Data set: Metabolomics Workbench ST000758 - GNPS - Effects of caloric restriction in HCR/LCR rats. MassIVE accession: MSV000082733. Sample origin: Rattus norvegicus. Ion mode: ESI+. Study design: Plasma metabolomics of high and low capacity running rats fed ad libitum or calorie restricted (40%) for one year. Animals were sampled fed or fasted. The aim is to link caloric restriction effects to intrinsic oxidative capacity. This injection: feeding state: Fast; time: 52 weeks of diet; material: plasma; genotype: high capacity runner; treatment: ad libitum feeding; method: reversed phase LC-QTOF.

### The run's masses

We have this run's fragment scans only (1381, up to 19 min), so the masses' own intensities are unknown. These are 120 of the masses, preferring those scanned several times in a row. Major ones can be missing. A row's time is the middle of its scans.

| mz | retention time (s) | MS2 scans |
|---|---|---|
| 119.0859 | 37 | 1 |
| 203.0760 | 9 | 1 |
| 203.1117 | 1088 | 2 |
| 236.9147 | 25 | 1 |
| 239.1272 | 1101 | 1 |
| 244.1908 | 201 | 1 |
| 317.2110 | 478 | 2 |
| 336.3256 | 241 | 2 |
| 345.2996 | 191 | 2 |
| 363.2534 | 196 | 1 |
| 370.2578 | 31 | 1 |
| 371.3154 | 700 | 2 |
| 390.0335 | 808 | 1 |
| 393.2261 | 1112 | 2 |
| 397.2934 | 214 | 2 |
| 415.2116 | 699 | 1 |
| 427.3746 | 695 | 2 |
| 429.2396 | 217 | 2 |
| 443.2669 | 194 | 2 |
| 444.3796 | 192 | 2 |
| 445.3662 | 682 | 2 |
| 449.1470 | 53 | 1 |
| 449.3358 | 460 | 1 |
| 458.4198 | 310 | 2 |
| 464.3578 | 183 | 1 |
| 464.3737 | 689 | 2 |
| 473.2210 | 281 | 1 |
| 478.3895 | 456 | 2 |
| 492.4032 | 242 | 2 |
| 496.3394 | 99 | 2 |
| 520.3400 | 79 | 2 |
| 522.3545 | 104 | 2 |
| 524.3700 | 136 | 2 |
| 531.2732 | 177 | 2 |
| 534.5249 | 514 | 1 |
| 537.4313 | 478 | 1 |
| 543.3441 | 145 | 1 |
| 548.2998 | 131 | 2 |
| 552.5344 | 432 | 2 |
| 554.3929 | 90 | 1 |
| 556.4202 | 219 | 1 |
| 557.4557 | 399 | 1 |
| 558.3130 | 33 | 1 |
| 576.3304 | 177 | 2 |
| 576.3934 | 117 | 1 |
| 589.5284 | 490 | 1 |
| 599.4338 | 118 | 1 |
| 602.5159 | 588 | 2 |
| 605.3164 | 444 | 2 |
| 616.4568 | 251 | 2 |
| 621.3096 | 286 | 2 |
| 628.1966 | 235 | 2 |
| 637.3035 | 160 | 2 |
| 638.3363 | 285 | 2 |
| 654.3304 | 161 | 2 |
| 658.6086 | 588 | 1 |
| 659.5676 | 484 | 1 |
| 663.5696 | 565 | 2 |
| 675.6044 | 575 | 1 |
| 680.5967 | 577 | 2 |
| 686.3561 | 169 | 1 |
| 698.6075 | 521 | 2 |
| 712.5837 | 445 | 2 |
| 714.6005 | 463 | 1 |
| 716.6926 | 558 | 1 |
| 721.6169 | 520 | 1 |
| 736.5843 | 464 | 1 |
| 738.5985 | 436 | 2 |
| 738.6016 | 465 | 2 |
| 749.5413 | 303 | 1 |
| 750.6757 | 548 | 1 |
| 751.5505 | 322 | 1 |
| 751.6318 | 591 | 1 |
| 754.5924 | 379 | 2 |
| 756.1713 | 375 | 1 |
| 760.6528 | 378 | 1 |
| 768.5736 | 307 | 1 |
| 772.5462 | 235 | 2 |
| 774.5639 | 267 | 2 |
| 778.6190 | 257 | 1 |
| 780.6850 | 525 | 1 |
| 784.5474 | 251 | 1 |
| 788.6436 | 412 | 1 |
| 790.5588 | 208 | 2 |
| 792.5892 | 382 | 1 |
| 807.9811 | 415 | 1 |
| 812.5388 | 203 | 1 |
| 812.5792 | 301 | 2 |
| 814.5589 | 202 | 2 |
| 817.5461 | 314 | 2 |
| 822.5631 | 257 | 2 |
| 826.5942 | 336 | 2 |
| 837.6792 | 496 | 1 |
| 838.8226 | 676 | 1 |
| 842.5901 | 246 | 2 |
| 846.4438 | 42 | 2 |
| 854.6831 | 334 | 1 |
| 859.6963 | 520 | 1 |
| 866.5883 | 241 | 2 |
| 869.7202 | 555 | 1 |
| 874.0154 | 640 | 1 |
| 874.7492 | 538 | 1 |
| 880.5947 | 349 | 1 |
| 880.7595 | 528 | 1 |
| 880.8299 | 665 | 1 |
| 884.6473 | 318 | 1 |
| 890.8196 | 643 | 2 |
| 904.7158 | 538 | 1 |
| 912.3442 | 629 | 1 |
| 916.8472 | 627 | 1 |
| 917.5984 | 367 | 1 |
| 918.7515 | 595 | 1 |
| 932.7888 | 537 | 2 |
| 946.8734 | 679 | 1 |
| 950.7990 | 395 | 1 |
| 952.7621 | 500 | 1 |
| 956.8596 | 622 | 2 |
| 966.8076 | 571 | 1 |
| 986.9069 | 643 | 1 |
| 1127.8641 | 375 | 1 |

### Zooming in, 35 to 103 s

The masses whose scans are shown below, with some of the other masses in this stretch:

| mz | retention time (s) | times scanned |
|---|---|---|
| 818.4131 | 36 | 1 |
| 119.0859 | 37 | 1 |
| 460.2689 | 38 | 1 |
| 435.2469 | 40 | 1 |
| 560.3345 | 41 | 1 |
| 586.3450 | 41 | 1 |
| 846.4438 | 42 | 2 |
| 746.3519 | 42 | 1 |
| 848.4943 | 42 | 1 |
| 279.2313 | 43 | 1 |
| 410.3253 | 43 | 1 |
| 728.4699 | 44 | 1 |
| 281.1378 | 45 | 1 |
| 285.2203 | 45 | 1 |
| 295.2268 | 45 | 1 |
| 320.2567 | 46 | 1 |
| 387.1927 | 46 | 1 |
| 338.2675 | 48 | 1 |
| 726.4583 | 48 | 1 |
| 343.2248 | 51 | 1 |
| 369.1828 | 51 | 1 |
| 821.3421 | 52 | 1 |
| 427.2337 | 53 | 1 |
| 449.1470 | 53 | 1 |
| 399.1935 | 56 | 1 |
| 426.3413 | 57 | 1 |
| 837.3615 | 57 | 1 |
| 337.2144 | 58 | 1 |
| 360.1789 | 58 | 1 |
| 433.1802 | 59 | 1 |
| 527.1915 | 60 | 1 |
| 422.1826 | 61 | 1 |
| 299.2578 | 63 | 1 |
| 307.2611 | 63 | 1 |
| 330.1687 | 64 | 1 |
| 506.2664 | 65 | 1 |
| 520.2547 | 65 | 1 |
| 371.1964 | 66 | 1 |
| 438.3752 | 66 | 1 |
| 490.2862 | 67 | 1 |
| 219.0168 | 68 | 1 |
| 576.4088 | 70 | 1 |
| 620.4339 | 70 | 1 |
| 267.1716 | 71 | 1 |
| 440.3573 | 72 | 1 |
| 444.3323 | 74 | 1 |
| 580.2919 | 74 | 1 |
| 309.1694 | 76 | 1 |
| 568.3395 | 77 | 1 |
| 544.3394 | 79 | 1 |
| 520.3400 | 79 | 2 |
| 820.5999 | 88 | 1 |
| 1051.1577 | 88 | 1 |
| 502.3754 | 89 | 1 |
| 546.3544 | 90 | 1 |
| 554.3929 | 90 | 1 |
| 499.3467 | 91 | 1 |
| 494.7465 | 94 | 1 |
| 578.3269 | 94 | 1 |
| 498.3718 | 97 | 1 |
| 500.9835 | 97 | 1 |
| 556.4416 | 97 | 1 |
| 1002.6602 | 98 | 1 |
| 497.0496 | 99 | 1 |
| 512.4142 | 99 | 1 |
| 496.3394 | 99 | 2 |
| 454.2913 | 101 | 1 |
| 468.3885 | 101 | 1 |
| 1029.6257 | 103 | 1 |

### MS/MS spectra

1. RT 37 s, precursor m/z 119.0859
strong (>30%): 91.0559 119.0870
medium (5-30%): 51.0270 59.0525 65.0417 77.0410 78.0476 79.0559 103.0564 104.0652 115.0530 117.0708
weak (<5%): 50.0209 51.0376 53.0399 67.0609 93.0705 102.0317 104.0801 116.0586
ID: Ion formula C9H11+; adduct and structure open. May be an in-source fragment.

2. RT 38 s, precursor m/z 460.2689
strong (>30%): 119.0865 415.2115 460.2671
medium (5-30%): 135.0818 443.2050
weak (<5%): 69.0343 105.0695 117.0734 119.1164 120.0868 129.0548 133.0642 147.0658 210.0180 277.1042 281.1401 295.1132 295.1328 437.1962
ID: Precursor loses C2H7N to 415.2115. Fragments with one fitting formula: 119.0865 C9H11+. No formula scored well. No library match.

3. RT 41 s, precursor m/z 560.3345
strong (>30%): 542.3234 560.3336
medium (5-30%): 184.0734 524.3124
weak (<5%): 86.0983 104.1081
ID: Likely the lipid LPC 20:4;O (C28H50NO8P, [M+H]+). This scan alone may not settle the call. (p = 0.76).
Annotated peaks: 560.3336 C28H51NO8P+ precursor; 542.3234 C28H49NO7P+ (loss of H2O); 524.3124 C28H47NO6P+ (loss of 2 H2O); 184.0734 C5H15NO4P+; 104.1081 C5H14NO+

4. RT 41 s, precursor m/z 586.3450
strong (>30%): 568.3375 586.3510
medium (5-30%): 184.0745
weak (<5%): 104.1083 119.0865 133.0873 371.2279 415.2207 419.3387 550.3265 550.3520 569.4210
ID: Best ion formula, uncertain: C28H54NNaO8P+. Another ion of the same compound would help confirm this. (p = 0.51).
Annotated peaks: 586.3510 C28H54NNaO8P+ precursor; 568.3375 C28H52NNaO7P+ (loss of H2O)

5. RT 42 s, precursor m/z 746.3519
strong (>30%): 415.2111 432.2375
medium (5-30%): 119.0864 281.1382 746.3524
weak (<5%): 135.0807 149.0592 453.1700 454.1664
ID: Fragments with one fitting formula: 119.0864 C9H11+. Candidate ion formulas, none certain: C42H52NO11+ 0.47. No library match.

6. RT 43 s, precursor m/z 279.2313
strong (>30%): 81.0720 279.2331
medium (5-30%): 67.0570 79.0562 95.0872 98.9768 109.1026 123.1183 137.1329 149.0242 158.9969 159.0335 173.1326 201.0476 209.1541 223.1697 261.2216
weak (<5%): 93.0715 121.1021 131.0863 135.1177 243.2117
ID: Ion formula C18H31O2+; adduct and structure open. Some main peaks are unassigned, so the spectrum may be mixed.

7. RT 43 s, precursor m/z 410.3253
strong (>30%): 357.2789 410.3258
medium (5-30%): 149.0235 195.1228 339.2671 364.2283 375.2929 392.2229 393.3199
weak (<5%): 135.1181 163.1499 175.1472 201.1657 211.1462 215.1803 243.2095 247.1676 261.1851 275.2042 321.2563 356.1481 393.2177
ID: Likely Deoxycholic acid, CC(CCC(=O)O)C1CCC2C3CCC4CC(O)CCC4(C)C3CC(O)C12C or a close isomer (C24H40O4, [M+NH4]+). (p = 0.70). Class: Steroids and steroid derivatives. This scan alone may not settle the call.
Annotated peaks: 410.3258 C24H44NO4+ precursor; 357.2789 C24H37O2+ (loss of 2 H2O + NH3); 149.0235 C8H5O3+
Ranked candidates for C24H40O4 [M+NH4]+: Deoxycholic acid, CC(CCC(=O)O)C1CCC2C3CCC4CC(O)CCC4(C)C3CC(O)C12C, p=0.30; ChenoDeoxyCholic acid, CC(CCC(=O)O)C1CCC2C3C(O)CC4CC(O)CCC4(C)C3CCC12C, p=0.06; Hyodeoxycholic acid, CC(CCC(=O)O)C1CCC2C3CC(O)C4CC(O)CCC4(C)C3CCC12C, p=0.06; CC(CCC(=O)O)C1CCC2C3CCC4CC(O)CCC4(C)C3C(O)CC12C, p=0.04; 1beta,3alpha-Dihydroxy-5beta-cholan-24-oic Acid, CC(CCC(=O)O)C1CCC2C3CCC4CC(O)CC(O)C4(C)C3CCC12C, p=0.03; something else, p=0.51

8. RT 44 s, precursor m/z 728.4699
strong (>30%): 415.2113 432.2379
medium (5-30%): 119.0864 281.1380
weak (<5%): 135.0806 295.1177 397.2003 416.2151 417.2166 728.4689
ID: Fragments with one fitting formula: 119.0864 C9H11+. Candidate ion formulas, none certain: C42H66NO9+ 0.10. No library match.

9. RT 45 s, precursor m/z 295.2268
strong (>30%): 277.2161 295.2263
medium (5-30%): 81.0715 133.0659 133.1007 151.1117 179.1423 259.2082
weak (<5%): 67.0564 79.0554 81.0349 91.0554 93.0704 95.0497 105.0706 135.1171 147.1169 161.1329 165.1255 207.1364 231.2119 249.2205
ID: Tentatively the lipid FA 18:3;O (C18H30O3, [M+H]+). (p = 0.54).
Annotated peaks: 295.2263 C18H31O3+ precursor; 277.2161 C18H29O2+ (loss of H2O); 161.1329 C12H17+; 151.1117 C10H15O+; 135.1171 C10H15+; 133.1007 C10H13+; 133.0659 C9H9O+; 93.0704 C7H9+

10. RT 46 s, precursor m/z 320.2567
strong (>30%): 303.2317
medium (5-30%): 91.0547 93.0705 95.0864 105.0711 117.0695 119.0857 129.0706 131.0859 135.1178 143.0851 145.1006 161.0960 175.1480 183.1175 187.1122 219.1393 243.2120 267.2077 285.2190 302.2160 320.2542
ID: Ion formula C20H34NO2+; adduct and structure open. (p = 1.00).
Annotated peaks: 303.2317 C20H31O2+ (loss of NH3); 243.2120 C18H27+ (loss of C2H7NO2); 219.1393 C14H19O2+; 175.1480 C13H19+; 161.0960 C11H13O+; 145.1006 C11H13+; 143.0851 C11H11+; 135.1178 C10H15+; 131.0859 C10H11+; 129.0706 C10H9+; 119.0857 C9H11+; 117.0695 C9H9+; 105.0711 C8H9+; 95.0864 C7H11+; 93.0705 C7H9+; 91.0547 C7H7+

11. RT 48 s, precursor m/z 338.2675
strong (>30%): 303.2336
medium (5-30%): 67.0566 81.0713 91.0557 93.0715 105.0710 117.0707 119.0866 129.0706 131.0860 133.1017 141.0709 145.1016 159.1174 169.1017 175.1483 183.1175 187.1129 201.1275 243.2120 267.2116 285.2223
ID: Ion formula C20H36NO3+; adduct and structure open. (p = 0.94).
Annotated peaks: 303.2336 C20H31O2+ (loss of H2O + NH3); 285.2223 C20H29O+ (loss of 2 H2O + NH3); 267.2116 C20H27+; 243.2120 C18H27+; 183.1175 C14H15+; 175.1483 C13H19+; 169.1017 C13H13+; 159.1174 C12H15+; 145.1016 C11H13+; 141.0709 C11H9+; 133.1017 C10H13+; 131.0860 C10H11+; 129.0706 C10H9+; 119.0866 C9H11+; 117.0707 C9H9+; 105.0710 C8H9+

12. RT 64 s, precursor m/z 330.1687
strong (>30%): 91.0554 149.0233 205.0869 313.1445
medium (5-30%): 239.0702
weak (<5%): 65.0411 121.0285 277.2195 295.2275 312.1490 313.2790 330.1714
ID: Benzyl butyl phthalate, CCCCOC(=O)c1ccccc1C(=O)OCc1ccccc1 or a close isomer (C19H20O4, [M+NH4]+). (p = 0.99). Class: Benzene and substituted derivatives.
Annotated peaks: 330.1714 C19H24NO4+ precursor; 313.1445 C19H21O4+ (loss of NH3); 205.0869 C12H13O3+; 149.0233 C8H5O3+; 91.0554 C7H7+

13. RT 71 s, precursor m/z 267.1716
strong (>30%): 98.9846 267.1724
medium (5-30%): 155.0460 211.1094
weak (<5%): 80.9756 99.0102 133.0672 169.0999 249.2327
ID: [M+H]+ of C12H27O4P: Tributyl phosphate, CCCCOP(=O)(OCCCC)OCCCC. (p = 0.92). Class: Organic phosphoric acids and derivatives.
Annotated peaks: 267.1724 C12H28O4P+ precursor; 211.1094 C8H20O4P+ from *OP(=O)(OCCCC)OCCCC; 98.9846 H4O4P+
Ranked candidates for C12H27O4P [M+H]+: Tributyl phosphate, CCCCOP(=O)(OCCCC)OCCCC, p=0.92; something else, p=0.08

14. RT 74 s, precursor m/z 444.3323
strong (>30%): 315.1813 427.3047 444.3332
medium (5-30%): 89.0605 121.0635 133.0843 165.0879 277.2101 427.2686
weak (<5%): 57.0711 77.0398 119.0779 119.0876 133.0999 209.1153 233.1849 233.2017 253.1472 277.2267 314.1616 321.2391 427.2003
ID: Tentatively CC(C)(C)CC(C)(C)c1ccc(OCCOCCOCCOCCOCCO)cc1 (C24H42O6, [M+NH4]+). This scan alone may not settle the call. (p = 0.70).
Annotated peaks: 444.3332 C24H46NO6+ precursor; 427.3047 C24H43O6+ (loss of NH3); 315.1813 C16H27O6+
Ranked candidates for C24H42O6 [M+NH4]+: CC(C)(C)CC(C)(C)c1ccc(OCCOCCOCCOCCOCCO)cc1, p=0.70; CCCCCC(C)(C)c1ccc(OCCOCCOCCOCCOCCO)cc1, p=0.03; something else, p=0.27

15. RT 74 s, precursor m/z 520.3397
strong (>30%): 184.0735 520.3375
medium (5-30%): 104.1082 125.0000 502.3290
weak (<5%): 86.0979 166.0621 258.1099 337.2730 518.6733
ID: Fragments are those of a lysophosphatidylcholine. Mass fits LPC 18:2, C26H50NO7P, as [M+H]+.
Annotated peaks: 520.3375 C26H51NO7P+ precursor; 502.3290 C26H49NO6P+ (loss of H2O); 184.0735 C5H15NO4P+; 125.0000 C2H6O4P+; 104.1082 C5H14NO+

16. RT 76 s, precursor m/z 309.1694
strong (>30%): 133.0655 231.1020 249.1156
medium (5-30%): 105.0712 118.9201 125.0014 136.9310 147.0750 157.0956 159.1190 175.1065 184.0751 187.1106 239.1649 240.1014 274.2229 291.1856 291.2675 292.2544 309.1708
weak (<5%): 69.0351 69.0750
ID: C17H25O5+; most likely C17H24O5 as [M+H]+. No structure assigned. This scan alone may not settle the call. (p = 0.79).
Annotated peaks: 309.1708 C17H25O5+ precursor; 239.1649 C14H23O3+ (loss of C3H2O2); 231.1020 C14H15O3+; 133.0655 C9H9O+

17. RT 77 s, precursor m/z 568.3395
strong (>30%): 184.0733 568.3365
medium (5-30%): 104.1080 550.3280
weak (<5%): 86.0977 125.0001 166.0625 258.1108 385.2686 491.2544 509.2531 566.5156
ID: Fragments are those of a lysophosphatidylcholine. Mass fits LPC 22:6, C30H50NO7P, as [M+H]+.
Annotated peaks: 568.3365 C30H51NO7P+ precursor; 550.3280 C30H49NO6P+ (loss of H2O); 184.0733 C5H15NO4P+; 125.0001 C2H6O4P+; 104.1080 C5H14NO+

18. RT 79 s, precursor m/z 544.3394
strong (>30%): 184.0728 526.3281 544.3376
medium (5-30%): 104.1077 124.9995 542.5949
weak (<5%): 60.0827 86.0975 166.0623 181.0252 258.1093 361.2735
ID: Lipid: LPC 20:4 (C28H50NO7P, [M+H]+).
Annotated peaks: 544.3376 C28H51NO7P+ precursor; 526.3281 C28H49NO6P+ (loss of H2O); 124.9995 C2H6O4P+; 104.1077 C5H14NO+; 86.0975 C5H12N+

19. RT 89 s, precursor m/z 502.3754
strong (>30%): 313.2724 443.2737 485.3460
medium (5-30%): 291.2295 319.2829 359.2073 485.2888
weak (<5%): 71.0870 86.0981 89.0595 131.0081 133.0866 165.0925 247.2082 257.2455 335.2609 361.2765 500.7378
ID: Best ion formula, uncertain: C27H52NO7+. This scan alone may not settle the call.

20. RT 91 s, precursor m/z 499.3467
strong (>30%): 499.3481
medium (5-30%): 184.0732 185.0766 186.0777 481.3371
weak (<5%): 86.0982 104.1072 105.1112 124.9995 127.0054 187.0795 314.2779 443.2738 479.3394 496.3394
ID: Precursor loses H2O to 481.3371. Fragments with one fitting formula: 104.1072 C5H14NO+. No formula scored well. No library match.

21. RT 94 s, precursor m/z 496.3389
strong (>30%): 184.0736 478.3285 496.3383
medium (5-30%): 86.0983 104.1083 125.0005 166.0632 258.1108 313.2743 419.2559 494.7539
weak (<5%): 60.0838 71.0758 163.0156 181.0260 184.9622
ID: lysophosphatidylcholine; LPC 16:0; C24H50NO7P; [M+H]+.
Annotated peaks: 496.3383 C24H51NO7P+ precursor; 478.3285 C24H49NO6P+ (loss of H2O); 419.2559 C21H40O6P+; 313.2743 C19H37O3+; 258.1108 C8H21NO6P+; 184.0736 C5H15NO4P+; 166.0632 C5H13NO3P+; 125.0005 C2H6O4P+; 104.1083 C5H14NO+

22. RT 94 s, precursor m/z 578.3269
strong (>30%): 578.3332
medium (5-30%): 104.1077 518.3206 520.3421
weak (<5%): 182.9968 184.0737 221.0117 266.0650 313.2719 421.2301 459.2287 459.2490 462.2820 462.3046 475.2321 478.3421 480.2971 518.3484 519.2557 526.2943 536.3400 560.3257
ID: Precursor loses C3H9N to 519.2557. Fragments with one fitting formula: 104.1077 C5H14NO+. No formula scored well. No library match.

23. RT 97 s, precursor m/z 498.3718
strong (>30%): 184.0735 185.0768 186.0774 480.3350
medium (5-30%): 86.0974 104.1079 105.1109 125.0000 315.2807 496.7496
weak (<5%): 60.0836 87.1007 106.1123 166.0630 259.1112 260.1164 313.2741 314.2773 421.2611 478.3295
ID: Fragments with one fitting formula: 104.1079 C5H14NO+, 86.0974 C5H12N+. No formula scored well. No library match.

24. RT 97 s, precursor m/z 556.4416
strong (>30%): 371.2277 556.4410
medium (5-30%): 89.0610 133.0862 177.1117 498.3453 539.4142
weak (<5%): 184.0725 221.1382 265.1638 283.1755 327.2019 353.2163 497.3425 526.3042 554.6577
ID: Likely Octaethylene glycol monododecyl ether, CCCCCCCCCCCCOCCOCCOCCOCCOCCOCCOCCOCCO or a close isomer (C28H58O9, [M+NH4]+). (p = 0.71). Class: Organooxygen compounds.
Annotated peaks: 556.4410 C28H62NO9+ precursor; 539.4142 C28H59O9+ (loss of NH3); 371.2277 C16H35O9+; 327.2019 C14H31O8+; 177.1117 C8H17O4+; 133.0862 C6H13O3+; 89.0610 C4H9O2+

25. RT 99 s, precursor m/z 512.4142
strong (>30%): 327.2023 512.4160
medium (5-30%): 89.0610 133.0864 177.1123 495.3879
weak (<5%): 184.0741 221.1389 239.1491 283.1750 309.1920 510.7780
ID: C26H58NO8+; most likely C26H54O8 as [M+NH4]+. No structure assigned. (p = 0.97).
Annotated peaks: 512.4160 C26H58NO8+ precursor; 495.3879 C26H55O8+ (loss of NH3); 327.2023 C14H31O8+; 177.1123 C8H17O4+; 133.0864 C6H13O3+
Ranked candidates for C26H54O8 [M+NH4]+: Dodecylheptaglycol, CCCCCCCCCCCCOCCOCCOCCOCCOCCOCCOCCO, p=0.18; CCCCCCCCCCC(C)OCCOCCOCCOCCOCCOCCOCCO (in silico), p=0.07; CCCCCCCC(CCCC)OCCOCCOCCOCCOCCOCCOCCO, p=0.06; something else, p=0.69

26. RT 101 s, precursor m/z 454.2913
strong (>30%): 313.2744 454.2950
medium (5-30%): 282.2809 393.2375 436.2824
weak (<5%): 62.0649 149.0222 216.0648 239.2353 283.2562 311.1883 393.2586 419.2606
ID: Level 3: LPE 16:0 | C21H44NO7P | [M+H]+.
Annotated peaks: 454.2950 C21H45NO7P+ precursor; 436.2824 C21H43NO6P+ (loss of H2O); 313.2744 C19H37O3+; 282.2809 C18H36NO+

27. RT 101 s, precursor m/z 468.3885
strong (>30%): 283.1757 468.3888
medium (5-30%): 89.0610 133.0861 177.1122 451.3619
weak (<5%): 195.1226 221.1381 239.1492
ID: C24H54NO7+; most likely C24H50O7 as [M+NH4]+. No structure assigned. (p = 0.98). Class: Organooxygen compounds.
Annotated peaks: 468.3888 C24H54NO7+ precursor; 451.3619 C24H51O7+ (loss of NH3); 283.1757 C12H27O7+
Ranked candidates for C24H50O7 [M+NH4]+: Hexaethylene glycol monododecyl ether, CCCCCCCCCCCCOCCOCCOCCOCCOCCOCCO, p=0.45; CCCCCCCCCCC(C)OCCOCCOCCOCCOCCOCCO (in silico), p=0.04; CCCCCCCC(CCCC)OCCOCCOCCOCCOCCOCCO, p=0.03; something else, p=0.48

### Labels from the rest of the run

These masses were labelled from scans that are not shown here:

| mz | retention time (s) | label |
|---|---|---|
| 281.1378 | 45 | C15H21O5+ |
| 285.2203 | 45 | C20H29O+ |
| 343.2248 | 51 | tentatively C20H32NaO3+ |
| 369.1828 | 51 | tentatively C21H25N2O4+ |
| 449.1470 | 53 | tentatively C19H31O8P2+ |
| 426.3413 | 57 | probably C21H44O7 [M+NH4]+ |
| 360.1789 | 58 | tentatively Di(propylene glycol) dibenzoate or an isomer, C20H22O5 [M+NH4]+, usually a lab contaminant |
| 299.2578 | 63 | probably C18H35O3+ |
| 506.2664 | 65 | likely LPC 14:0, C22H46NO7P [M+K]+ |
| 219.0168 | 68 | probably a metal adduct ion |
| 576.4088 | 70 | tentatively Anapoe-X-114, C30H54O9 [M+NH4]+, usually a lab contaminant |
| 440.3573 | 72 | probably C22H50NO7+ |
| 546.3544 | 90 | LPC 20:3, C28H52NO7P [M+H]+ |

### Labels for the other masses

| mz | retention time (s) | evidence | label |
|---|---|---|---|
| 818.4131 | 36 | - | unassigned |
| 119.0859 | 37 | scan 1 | probably C9H11+ |
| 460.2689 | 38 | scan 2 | unassigned |
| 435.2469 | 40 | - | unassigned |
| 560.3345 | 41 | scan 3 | likely LPC 20:4;O, C28H50NO8P [M+H]+ |
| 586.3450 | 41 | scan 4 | tentatively C28H54NNaO8P+ |
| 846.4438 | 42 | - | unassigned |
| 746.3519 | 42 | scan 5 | unassigned |
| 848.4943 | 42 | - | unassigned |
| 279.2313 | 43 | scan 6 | probably C18H31O2+ (the spectrum may be mixed) |
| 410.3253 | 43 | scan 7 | likely Deoxycholic acid or an isomer, C24H40O4 [M+NH4]+ |
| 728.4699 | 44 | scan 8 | unassigned |
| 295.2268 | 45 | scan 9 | tentatively FA 18:3;O, C18H30O3 [M+H]+ |
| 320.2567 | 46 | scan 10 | C20H34NO2+ |
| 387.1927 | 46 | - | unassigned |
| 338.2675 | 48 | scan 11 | C20H36NO3+ |
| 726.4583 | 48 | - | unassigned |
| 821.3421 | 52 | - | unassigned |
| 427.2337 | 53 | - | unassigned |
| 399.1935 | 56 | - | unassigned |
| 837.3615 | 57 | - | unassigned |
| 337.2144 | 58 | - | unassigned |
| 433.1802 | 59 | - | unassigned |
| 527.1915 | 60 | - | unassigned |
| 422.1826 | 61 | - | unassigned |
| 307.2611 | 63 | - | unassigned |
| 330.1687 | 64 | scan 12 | Benzyl butyl phthalate or an isomer, C19H20O4 [M+NH4]+, usually a lab contaminant |
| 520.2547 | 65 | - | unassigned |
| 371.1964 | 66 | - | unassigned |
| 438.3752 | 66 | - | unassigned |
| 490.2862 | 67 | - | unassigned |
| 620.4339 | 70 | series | likely a PEG-type polymer or detergent, one of a series 44.026 Da apart in neutral mass |
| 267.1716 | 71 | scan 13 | Tributyl phosphate, C12H27O4P [M+H]+, usually a lab contaminant |
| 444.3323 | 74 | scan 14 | tentatively CC(C)(C)CC(C)(C)c1ccc(OCCOCCOCCOCCOCCO)cc1, C24H42O6 [M+NH4]+, usually a lab contaminant |
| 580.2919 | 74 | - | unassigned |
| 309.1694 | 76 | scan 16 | probably C17H24O5 [M+H]+ |
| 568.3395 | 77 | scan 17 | LPC 22:6, C30H50NO7P [M+H]+ |
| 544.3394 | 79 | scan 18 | LPC 20:4, C28H50NO7P [M+H]+ |
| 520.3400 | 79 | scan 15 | LPC 18:2, C26H50NO7P [M+H]+ |
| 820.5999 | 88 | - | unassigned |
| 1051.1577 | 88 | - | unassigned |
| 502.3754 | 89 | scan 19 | tentatively C27H52NO7+ |
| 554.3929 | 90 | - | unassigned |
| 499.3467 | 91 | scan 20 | unassigned |
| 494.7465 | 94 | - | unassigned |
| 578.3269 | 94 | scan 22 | unassigned |
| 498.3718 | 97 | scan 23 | unassigned |
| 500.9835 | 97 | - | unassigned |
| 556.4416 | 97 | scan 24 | likely Octaethylene glycol monododecyl ether or an isomer, C28H58O9 [M+NH4]+, usually a lab contaminant |
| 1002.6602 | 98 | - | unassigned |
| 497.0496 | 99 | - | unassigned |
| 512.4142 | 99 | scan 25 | probably C26H54O8 [M+NH4]+, in a PEG-type series, so probably a contaminant |
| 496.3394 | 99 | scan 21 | LPC 16:0, C24H50NO7P [M+H]+ |
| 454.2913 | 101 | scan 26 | LPE 16:0, C21H44NO7P [M+H]+ |
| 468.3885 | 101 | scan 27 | probably C24H50O7 [M+NH4]+, in a PEG-type series, so probably a contaminant |
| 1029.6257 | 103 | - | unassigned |